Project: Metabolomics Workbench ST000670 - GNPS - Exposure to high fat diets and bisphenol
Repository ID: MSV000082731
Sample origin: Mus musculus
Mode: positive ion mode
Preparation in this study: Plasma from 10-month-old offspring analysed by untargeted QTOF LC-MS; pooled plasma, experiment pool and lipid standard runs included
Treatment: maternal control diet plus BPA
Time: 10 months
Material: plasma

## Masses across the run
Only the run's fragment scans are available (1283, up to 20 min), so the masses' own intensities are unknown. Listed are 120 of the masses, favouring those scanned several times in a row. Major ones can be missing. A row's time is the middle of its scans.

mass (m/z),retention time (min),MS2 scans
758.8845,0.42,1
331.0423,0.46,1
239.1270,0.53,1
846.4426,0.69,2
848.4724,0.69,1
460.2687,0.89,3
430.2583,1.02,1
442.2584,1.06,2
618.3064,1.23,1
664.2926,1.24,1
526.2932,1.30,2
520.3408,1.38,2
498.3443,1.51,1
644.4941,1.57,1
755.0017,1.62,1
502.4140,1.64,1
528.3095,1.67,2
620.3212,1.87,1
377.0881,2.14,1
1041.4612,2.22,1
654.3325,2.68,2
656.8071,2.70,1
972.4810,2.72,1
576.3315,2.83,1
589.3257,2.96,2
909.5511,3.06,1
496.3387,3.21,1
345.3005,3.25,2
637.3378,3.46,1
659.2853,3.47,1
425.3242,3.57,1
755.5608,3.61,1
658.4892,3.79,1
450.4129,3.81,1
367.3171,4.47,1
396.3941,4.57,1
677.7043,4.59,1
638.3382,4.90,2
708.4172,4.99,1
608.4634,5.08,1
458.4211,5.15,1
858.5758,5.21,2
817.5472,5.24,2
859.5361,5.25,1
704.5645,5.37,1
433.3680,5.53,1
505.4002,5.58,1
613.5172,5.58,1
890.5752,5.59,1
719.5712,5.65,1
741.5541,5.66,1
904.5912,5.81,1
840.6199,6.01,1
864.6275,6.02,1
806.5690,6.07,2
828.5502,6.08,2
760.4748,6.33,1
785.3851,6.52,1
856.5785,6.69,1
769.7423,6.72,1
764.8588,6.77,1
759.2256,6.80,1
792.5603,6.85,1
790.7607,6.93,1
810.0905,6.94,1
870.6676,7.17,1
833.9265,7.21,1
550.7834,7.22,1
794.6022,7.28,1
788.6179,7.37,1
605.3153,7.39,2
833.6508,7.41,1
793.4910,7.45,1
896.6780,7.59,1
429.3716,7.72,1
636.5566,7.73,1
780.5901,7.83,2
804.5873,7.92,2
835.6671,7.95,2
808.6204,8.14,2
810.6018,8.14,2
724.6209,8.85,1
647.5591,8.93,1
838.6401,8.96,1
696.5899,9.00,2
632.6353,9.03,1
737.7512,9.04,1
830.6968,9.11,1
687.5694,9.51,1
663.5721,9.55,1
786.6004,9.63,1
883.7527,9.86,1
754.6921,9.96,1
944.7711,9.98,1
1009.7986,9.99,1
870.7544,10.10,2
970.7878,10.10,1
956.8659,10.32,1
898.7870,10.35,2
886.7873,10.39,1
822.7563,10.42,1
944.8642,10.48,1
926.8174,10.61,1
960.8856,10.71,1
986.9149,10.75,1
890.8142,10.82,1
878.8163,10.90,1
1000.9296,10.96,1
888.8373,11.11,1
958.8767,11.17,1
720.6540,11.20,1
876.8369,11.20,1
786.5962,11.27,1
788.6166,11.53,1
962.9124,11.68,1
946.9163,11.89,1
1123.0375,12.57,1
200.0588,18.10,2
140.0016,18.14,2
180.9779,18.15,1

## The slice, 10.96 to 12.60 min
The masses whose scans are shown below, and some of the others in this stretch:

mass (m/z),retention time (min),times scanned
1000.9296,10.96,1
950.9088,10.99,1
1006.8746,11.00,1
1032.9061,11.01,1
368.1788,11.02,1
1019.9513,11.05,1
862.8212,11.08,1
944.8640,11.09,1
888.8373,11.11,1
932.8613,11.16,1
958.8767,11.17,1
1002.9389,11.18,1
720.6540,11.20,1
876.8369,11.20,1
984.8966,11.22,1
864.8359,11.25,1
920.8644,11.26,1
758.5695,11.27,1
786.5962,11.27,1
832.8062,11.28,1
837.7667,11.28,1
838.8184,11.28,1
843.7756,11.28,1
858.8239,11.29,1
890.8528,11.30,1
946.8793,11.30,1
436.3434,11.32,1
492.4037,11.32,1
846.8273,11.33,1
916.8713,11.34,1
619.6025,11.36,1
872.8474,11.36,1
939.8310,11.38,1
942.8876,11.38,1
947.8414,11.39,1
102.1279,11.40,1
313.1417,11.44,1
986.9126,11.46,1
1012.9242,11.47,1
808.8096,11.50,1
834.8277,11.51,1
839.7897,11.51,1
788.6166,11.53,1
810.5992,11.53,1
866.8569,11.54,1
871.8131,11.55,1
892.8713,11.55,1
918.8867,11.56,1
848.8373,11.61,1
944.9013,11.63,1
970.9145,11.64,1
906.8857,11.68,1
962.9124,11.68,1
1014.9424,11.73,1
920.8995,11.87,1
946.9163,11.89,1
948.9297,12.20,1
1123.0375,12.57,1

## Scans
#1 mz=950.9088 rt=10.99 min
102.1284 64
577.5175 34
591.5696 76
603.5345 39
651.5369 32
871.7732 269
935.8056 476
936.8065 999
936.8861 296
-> Ion formula probably C60H120NO6+.

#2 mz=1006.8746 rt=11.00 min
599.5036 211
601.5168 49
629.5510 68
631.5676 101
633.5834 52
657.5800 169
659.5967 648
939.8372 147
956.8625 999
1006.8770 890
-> Ion formula probably C65H116NO6+. This scan alone may not settle the call.
Annotated peaks: 599.5036 C39H67O4+; 601.5168 C39H69O4+; 629.5510 C41H73O4+; 631.5676 C41H75O4+; 633.5834 C41H77O4+; 657.5800 C43H77O4+; 659.5967 C43H79O4+; 939.8372 C61H111O6+ (loss of C4H5N); 956.8625 C61H114NO6+ (loss of C4H2); 1006.8770 C65H116NO6+ (precursor)

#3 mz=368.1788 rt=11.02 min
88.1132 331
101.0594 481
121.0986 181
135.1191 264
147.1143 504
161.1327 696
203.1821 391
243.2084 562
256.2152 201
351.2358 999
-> Fragments with one fitting formula: 161.1327 C12H17+. No confident formula. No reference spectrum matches.

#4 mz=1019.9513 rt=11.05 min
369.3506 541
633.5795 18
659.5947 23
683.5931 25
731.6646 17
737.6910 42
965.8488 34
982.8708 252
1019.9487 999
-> [M+H]+ of C72H122O2; probably CC(C)CCCC(C)C1CCC2C3CC=C4CC(CCCCCCCCC=CCCCCCCCC(=O)OC5CCC6(C)C(=CCC7C6CCC6(C)C(C(C)CCCC(C)C)CCC76)C5)CCC4(C)C3CCC12C or a near isomer.
Annotated peaks: 369.3506 C27H45+; 1019.9487 C72H123O2+ (precursor)

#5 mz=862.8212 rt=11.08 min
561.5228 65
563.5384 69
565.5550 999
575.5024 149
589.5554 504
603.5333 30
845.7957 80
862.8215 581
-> TG O-52:2, C55H104O5, [M+NH4]+ (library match). Only the total of carbons and double bonds is known.
Annotated peaks: 561.5228 C37H69O3+; 565.5550 C37H73O3+; 589.5554 C39H73O3+; 862.8215 C55H108NO5+ (precursor)

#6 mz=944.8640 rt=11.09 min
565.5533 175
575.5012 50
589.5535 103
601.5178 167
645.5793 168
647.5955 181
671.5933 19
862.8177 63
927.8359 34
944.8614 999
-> [M+NH4]+ of TG 57:3, C60H110O6 (rule-based lipid annotation).
Annotated peaks: 565.5533 C37H73O3+; 575.5012 C37H67O4+; 589.5535 C39H73O3+; 601.5178 C39H69O4+; 645.5793 C42H77O4+; 647.5955 C42H79O4+; 862.8177 C59H106O3+•; 927.8359 C60H111O6+ (loss of NH3); 944.8614 C60H114NO6+ (precursor)

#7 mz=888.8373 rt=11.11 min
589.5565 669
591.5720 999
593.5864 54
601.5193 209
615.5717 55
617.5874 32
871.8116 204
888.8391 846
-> Ion formula probably C57H110NO5+.
Annotated peaks: 589.5565 C39H73O3+; 591.5720 C39H75O3+; 593.5864 C39H77O3+; 615.5717 C41H75O3+; 871.8116 C57H107O5+ (loss of NH3); 888.8391 C57H110NO5+ (precursor)

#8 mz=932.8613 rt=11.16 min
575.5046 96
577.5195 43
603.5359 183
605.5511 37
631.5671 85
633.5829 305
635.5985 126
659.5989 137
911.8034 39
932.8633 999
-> Level 3: TG 56:2 | C59H110O6 | [M+NH4]+.
Annotated peaks: 575.5046 C37H67O4+; 577.5195 C37H69O4+; 603.5359 C39H71O4+; 605.5511 C39H73O4+; 631.5671 C41H75O4+; 633.5829 C41H77O4+; 635.5985 C41H79O4+; 659.5989 C43H79O4+; 932.8633 C59H114NO6+ (precursor)

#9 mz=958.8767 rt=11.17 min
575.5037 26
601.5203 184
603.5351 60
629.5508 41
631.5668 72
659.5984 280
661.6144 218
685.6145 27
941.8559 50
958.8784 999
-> [M+NH4]+ of TG 58:3, C61H112O6 (rule-based lipid annotation).
Annotated peaks: 575.5037 C37H67O4+; 601.5203 C39H69O4+; 603.5351 C39H71O4+; 629.5508 C41H73O4+; 631.5668 C41H75O4+; 659.5984 C43H79O4+; 661.6144 C43H81O4+; 685.6145 C45H81O4+; 941.8559 C61H113O6+ (loss of NH3); 958.8784 C61H116NO6+ (precursor)

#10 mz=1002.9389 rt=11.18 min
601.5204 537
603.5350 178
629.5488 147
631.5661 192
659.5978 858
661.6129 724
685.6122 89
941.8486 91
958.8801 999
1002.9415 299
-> Ion formula probably C64H124NO6+.
Annotated peaks: 603.5350 C39H71O4+; 631.5661 C41H75O4+; 659.5978 C43H79O4+; 661.6129 C43H81O4+; 958.8801 C61H116NO6+ (loss of C3H8); 1002.9415 C64H124NO6+ (precursor)

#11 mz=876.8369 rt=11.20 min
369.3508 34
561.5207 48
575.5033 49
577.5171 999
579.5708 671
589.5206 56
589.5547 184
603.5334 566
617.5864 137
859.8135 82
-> Ion C56H110NO5+, likely [M+NH4]+ of C56H106O5; structure open.
Annotated peaks: 577.5171 C37H69O4+; 579.5708 C38H75O3+; 589.5547 C39H73O3+; 617.5864 C41H77O3+; 859.8135 C56H107O5+ (loss of NH3)

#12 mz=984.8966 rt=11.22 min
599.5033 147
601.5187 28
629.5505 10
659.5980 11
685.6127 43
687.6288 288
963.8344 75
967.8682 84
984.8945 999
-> triacylglycerol; TG 60:4; C63H114O6; [M+NH4]+.
Annotated peaks: 599.5033 C39H67O4+; 601.5187 C39H69O4+; 685.6127 C45H81O4+; 687.6288 C45H83O4+; 967.8682 C63H115O6+ (loss of NH3); 984.8945 C63H118NO6+ (precursor)

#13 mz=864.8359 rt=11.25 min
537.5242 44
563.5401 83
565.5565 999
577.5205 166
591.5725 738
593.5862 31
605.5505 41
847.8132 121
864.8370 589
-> Ion formula probably C55H110NO5+.
Annotated peaks: 537.5242 C35H69O3+; 563.5401 C37H71O3+; 565.5565 C37H73O3+; 591.5725 C39H75O3+; 847.8132 C55H107O5+ (loss of NH3); 864.8370 C55H110NO5+ (precursor)

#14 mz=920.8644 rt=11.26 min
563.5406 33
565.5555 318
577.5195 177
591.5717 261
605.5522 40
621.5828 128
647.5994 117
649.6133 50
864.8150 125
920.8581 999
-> triacylglycerol; TG 55:1; C58H110O6; [M+NH4]+.
Annotated peaks: 563.5406 C37H71O3+; 565.5555 C37H73O3+; 577.5195 C37H69O4+; 591.5717 C39H75O3+; 605.5522 C39H73O4+; 621.5828 C40H77O4+; 647.5994 C42H79O4+; 649.6133 C42H81O4+; 920.8581 C58H114NO6+ (precursor)

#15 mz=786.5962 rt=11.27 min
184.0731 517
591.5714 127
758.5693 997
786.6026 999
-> Ion formula probably C44H85NO8P+.
Annotated peaks: 184.0731 C5H15NO4P+; 591.5714 C39H75O3+ (loss of C5H10NO5P); 758.5693 C42H81NO8P+ (loss of C2H4); 786.6026 C44H85NO8P+ (precursor)

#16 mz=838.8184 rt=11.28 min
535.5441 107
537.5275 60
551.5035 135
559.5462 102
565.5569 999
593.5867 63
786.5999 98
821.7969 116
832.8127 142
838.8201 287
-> Ion formula probably C53H108NO5+.
Annotated peaks: 535.5441 C36H71O2+; 537.5275 C35H69O3+; 565.5569 C37H73O3+; 593.5867 C39H77O3+; 821.7969 C53H105O5+ (loss of NH3); 838.8201 C53H108NO5+ (precursor)

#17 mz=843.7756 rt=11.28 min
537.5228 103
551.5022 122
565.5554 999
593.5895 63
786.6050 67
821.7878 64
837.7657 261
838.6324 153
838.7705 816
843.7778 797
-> Ion formula probably C53H104NaO5+. Another ion of the same compound would help confirm this.

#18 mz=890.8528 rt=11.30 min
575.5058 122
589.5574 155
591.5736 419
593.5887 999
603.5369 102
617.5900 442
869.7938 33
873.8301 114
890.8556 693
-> Ion formula probably C57H112NO5+.
Annotated peaks: 589.5574 C39H73O3+; 591.5736 C39H75O3+; 593.5887 C39H77O3+; 617.5900 C41H77O3+; 873.8301 C57H109O5+ (loss of NH3); 890.8556 C57H112NO5+ (precursor)

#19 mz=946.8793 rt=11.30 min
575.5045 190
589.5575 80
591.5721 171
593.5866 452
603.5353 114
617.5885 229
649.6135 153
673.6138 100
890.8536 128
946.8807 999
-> The ion is C60H116NO6+. Class: Glycerolipids.
Annotated peaks: 575.5045 C37H67O4+; 589.5575 C39H73O3+; 591.5721 C39H75O3+; 593.5866 C39H77O3+; 603.5353 C39H71O4+; 617.5885 C41H77O3+; 649.6135 C42H81O4+; 673.6138 C44H81O4+; 890.8536 C57H112NO5+ (loss of C3H4O); 946.8807 C60H116NO6+ (precursor)

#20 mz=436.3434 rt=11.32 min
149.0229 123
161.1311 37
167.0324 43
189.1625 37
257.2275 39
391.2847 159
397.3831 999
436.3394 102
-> The ion is C26H46NO4+. This scan alone may not settle the call. Some main peaks are unassigned, so the spectrum may be mixed.

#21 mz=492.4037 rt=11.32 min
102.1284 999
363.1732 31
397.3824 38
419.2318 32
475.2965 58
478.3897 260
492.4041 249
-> Ion formula probably C30H54NO4+.
Annotated peaks: 102.1284 C6H16N+; 478.3897 C29H52NO4+ (loss of CH2); 492.4041 C30H54NO4+ (precursor)

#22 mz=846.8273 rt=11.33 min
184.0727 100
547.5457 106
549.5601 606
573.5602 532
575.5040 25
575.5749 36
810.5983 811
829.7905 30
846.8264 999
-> Ion formula probably C55H108NO4+.
Chance of each structure for C55H104O4 [M+NH4]+: 0.20 CCCCCC=CCC=CCCCCCCCC(=O)OCCCCCCCCCCCCCCCCCCCCCCCCCCCCCCCCCCCCC(=O)O; 0.80 something else
Annotated peaks: 547.5457 C37H71O2+; 549.5601 C37H73O2+; 573.5602 C39H73O2+; 575.5749 C39H75O2+; 846.8264 C55H108NO4+ (precursor)

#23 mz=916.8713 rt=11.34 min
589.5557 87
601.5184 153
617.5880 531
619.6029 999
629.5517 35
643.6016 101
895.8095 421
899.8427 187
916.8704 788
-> Ion formula probably C59H114NO5+.
Annotated peaks: 589.5557 C39H73O3+; 617.5880 C41H77O3+; 619.6029 C41H79O3+; 643.6016 C43H79O3+; 899.8427 C59H111O5+ (loss of NH3); 916.8704 C59H114NO5+ (precursor)

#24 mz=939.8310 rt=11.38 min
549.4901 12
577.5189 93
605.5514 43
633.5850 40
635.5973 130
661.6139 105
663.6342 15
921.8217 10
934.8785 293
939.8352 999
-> The ion is C59H112NaO6+. Another ion of the same compound would help confirm this.
Annotated peaks: 549.4901 C35H65O4+; 633.5850 C41H77O4+; 939.8352 C59H112NaO6+ (precursor)

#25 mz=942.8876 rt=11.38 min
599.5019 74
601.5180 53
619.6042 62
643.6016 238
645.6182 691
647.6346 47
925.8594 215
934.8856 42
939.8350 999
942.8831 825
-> The ion is C61H116NO5+.
Annotated peaks: 601.5180 C39H69O4+; 619.6042 C41H79O3+; 643.6016 C43H79O3+; 645.6182 C43H81O3+; 647.6346 C43H83O3+; 925.8594 C61H113O5+ (loss of NH3); 942.8831 C61H116NO5+ (precursor)

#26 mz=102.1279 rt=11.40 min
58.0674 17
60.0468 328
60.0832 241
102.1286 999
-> Ion formula probably C6H16N+.

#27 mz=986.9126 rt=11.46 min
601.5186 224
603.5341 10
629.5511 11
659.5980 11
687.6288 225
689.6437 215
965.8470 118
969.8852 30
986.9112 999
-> [M+NH4]+ of TG 60:3, C63H116O6 (rule-based lipid annotation).
Annotated peaks: 601.5186 C39H69O4+; 603.5341 C39H71O4+; 629.5511 C41H73O4+; 659.5980 C43H79O4+; 687.6288 C45H83O4+; 689.6437 C45H85O4+; 969.8852 C63H117O6+ (loss of NH3); 986.9112 C63H120NO6+ (precursor)

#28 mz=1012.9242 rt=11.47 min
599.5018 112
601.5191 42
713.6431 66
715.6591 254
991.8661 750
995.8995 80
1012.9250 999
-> triacylglycerol; TG 62:4; C65H118O6; [M+NH4]+.
Annotated peaks: 599.5018 C39H67O4+; 601.5191 C39H69O4+; 713.6431 C47H85O4+; 715.6591 C47H87O4+; 995.8995 C65H119O6+ (loss of NH3); 1012.9250 C65H122NO6+ (precursor)

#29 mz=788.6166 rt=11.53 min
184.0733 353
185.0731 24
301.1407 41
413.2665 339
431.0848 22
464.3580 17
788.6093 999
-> phosphatidylcholine; PC 36:1; C44H86NO8P; [M+H]+.
Annotated peaks: 184.0733 C5H15NO4P+; 301.1407 C11H26O7P+; 413.2665 C19H42O7P+; 788.6093 C44H87NO8P+ (precursor)

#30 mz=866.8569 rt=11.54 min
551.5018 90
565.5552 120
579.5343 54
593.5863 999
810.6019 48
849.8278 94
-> Ion formula probably C55H112NO5+.
Annotated peaks: 565.5552 C37H73O3+; 593.5863 C39H77O3+; 849.8278 C55H109O5+ (loss of NH3)

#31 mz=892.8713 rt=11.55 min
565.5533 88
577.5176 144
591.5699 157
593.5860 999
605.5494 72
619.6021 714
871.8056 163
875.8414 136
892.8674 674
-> Ion formula probably C57H114NO5+.
Annotated peaks: 565.5533 C37H73O3+; 591.5699 C39H75O3+; 593.5860 C39H77O3+; 619.6021 C41H79O3+; 875.8414 C57H111O5+ (loss of NH3); 892.8674 C57H114NO5+ (precursor)

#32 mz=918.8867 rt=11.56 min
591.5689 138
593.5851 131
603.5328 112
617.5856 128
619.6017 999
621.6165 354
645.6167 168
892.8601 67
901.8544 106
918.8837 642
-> Ion formula probably C59H116NO5+.
Annotated peaks: 591.5689 C39H75O3+; 593.5851 C39H77O3+; 617.5856 C41H77O3+; 619.6017 C41H79O3+; 621.6165 C41H81O3+; 645.6167 C43H81O3+; 901.8544 C59H113O5+ (loss of NH3); 918.8837 C59H116NO5+ (precursor)

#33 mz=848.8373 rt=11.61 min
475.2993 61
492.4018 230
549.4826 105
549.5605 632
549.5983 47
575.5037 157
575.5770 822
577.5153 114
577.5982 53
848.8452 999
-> Ion formula probably C55H110NO4+.
Chance of each structure for C55H106O4 [M+NH4]+: 0.10 37-[(Z)-octadec-9-enoyl]oxyheptatriacontanoic acid, CCCCCCCCC=CCCCCCCCC(=O)OCCCCCCCCCCCCCCCCCCCCCCCCCCCCCCCCCCCCC(=O)O; 0.03 35-icos-13-enoyloxypentatriacontanoic acid, CCCCCCC=CCCCCCCCCCCCC(=O)OCCCCCCCCCCCCCCCCCCCCCCCCCCCCCCCCCCC(=O)O; 0.87 something else
Annotated peaks: 549.5605 C37H73O2+; 549.5983 C38H77O+; 575.5770 C39H75O2+; 848.8452 C55H110NO4+ (precursor)

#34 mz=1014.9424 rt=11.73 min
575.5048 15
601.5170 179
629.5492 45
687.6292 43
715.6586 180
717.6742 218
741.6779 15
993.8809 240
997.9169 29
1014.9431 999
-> Lipid: TG 62:3 (C65H120O6, [M+NH4]+). Only the total of carbons and double bonds is known.
Annotated peaks: 575.5048 C37H67O4+; 601.5170 C39H69O4+; 629.5492 C41H73O4+; 687.6292 C45H83O4+; 715.6586 C47H87O4+; 717.6742 C47H89O4+; 741.6779 C49H89O4+; 997.9169 C65H121O6+ (loss of NH3); 1014.9431 C65H124NO6+ (precursor)

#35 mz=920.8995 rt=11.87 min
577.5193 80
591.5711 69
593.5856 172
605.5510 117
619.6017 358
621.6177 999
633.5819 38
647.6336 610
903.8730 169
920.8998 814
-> Ion formula probably C59H118NO5+.
Annotated peaks: 591.5711 C39H75O3+; 593.5856 C39H77O3+; 619.6017 C41H79O3+; 621.6177 C41H81O3+; 647.6336 C43H83O3+; 903.8730 C59H115O5+ (loss of NH3); 920.8998 C59H118NO5+ (precursor)

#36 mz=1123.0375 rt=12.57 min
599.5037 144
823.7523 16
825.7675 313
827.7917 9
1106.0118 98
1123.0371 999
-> Ion formula probably C73H136NO6+.
Annotated peaks: 823.7523 C55H99O4+; 825.7675 C55H101O4+; 1106.0118 C73H133O6+ (loss of NH3); 1123.0371 C73H136NO6+ (precursor)

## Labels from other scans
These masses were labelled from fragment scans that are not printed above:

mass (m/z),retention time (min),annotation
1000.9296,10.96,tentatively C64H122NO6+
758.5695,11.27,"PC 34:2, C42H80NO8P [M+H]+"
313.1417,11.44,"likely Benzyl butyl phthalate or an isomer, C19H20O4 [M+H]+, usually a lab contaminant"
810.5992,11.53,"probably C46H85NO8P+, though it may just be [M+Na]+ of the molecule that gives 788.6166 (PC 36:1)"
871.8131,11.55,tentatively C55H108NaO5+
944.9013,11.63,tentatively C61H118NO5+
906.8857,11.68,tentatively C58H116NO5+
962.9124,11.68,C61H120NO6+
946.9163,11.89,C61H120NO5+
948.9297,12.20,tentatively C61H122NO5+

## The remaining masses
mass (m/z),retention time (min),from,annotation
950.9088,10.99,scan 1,tentatively C60H120NO6+
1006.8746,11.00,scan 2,tentatively C65H116NO6+
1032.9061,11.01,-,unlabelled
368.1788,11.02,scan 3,unlabelled
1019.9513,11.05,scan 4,"likely CC(C)CCCC(C)C1CCC2C3CC=C4CC(CCCCCCCCC=CCCCCCCCC(=O)OC5CCC6(C)C(=CCC7C6CCC6(C)C(C(C)CCCC(C)C)CCC76)C5)CCC4(C)C3CCC12C or an isomer, C72H122O2 [M+H]+"
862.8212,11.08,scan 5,"putatively TG O-52:2, C55H104O5 [M+NH4]+"
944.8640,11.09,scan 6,"TG 57:3, C60H110O6 [M+NH4]+"
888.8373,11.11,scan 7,tentatively C57H110NO5+
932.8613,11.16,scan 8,"TG 56:2, C59H110O6 [M+NH4]+"
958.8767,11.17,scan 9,"TG 58:3, C61H112O6 [M+NH4]+"
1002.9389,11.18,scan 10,tentatively C64H124NO6+
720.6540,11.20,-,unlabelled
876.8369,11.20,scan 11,probably C56H106O5 [M+NH4]+
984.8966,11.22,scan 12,"TG 60:4, C63H114O6 [M+NH4]+"
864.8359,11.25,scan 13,tentatively C55H110NO5+
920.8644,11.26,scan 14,"TG 55:1, C58H110O6 [M+NH4]+"
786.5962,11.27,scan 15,tentatively C44H85NO8P+
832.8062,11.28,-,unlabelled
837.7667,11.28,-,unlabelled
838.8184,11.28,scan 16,tentatively C53H108NO5+
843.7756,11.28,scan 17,tentatively C53H104NaO5+
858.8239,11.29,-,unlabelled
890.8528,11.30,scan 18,tentatively C57H112NO5+
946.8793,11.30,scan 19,C60H116NO6+
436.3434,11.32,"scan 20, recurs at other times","probably C26H46NO4+ (the spectrum may be mixed) (perhaps background, or a peak's tail)"
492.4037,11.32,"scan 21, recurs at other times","tentatively C30H54NO4+ (perhaps background, or a peak's tail)"
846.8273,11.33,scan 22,tentatively C55H108NO4+
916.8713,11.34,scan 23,tentatively C59H114NO5+
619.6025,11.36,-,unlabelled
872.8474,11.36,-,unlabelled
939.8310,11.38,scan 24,probably C59H112NaO6+
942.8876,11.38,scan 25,C61H116NO5+
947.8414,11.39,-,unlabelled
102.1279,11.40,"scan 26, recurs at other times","tentatively C6H16N+ (perhaps background, or a peak's tail)"
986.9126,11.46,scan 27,"TG 60:3, C63H116O6 [M+NH4]+"
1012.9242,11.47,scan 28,"TG 62:4, C65H118O6 [M+NH4]+"
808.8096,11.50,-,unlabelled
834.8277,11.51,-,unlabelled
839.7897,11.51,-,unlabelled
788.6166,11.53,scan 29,"PC 36:1, C44H86NO8P [M+H]+"
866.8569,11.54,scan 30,tentatively C55H112NO5+
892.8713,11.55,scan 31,tentatively C57H114NO5+
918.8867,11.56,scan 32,tentatively C59H116NO5+
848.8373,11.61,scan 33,tentatively C55H110NO4+
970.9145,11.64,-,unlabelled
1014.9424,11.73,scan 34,"TG 62:3, C65H120O6 [M+NH4]+"
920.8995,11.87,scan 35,tentatively C59H118NO5+
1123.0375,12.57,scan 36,tentatively C73H136NO6+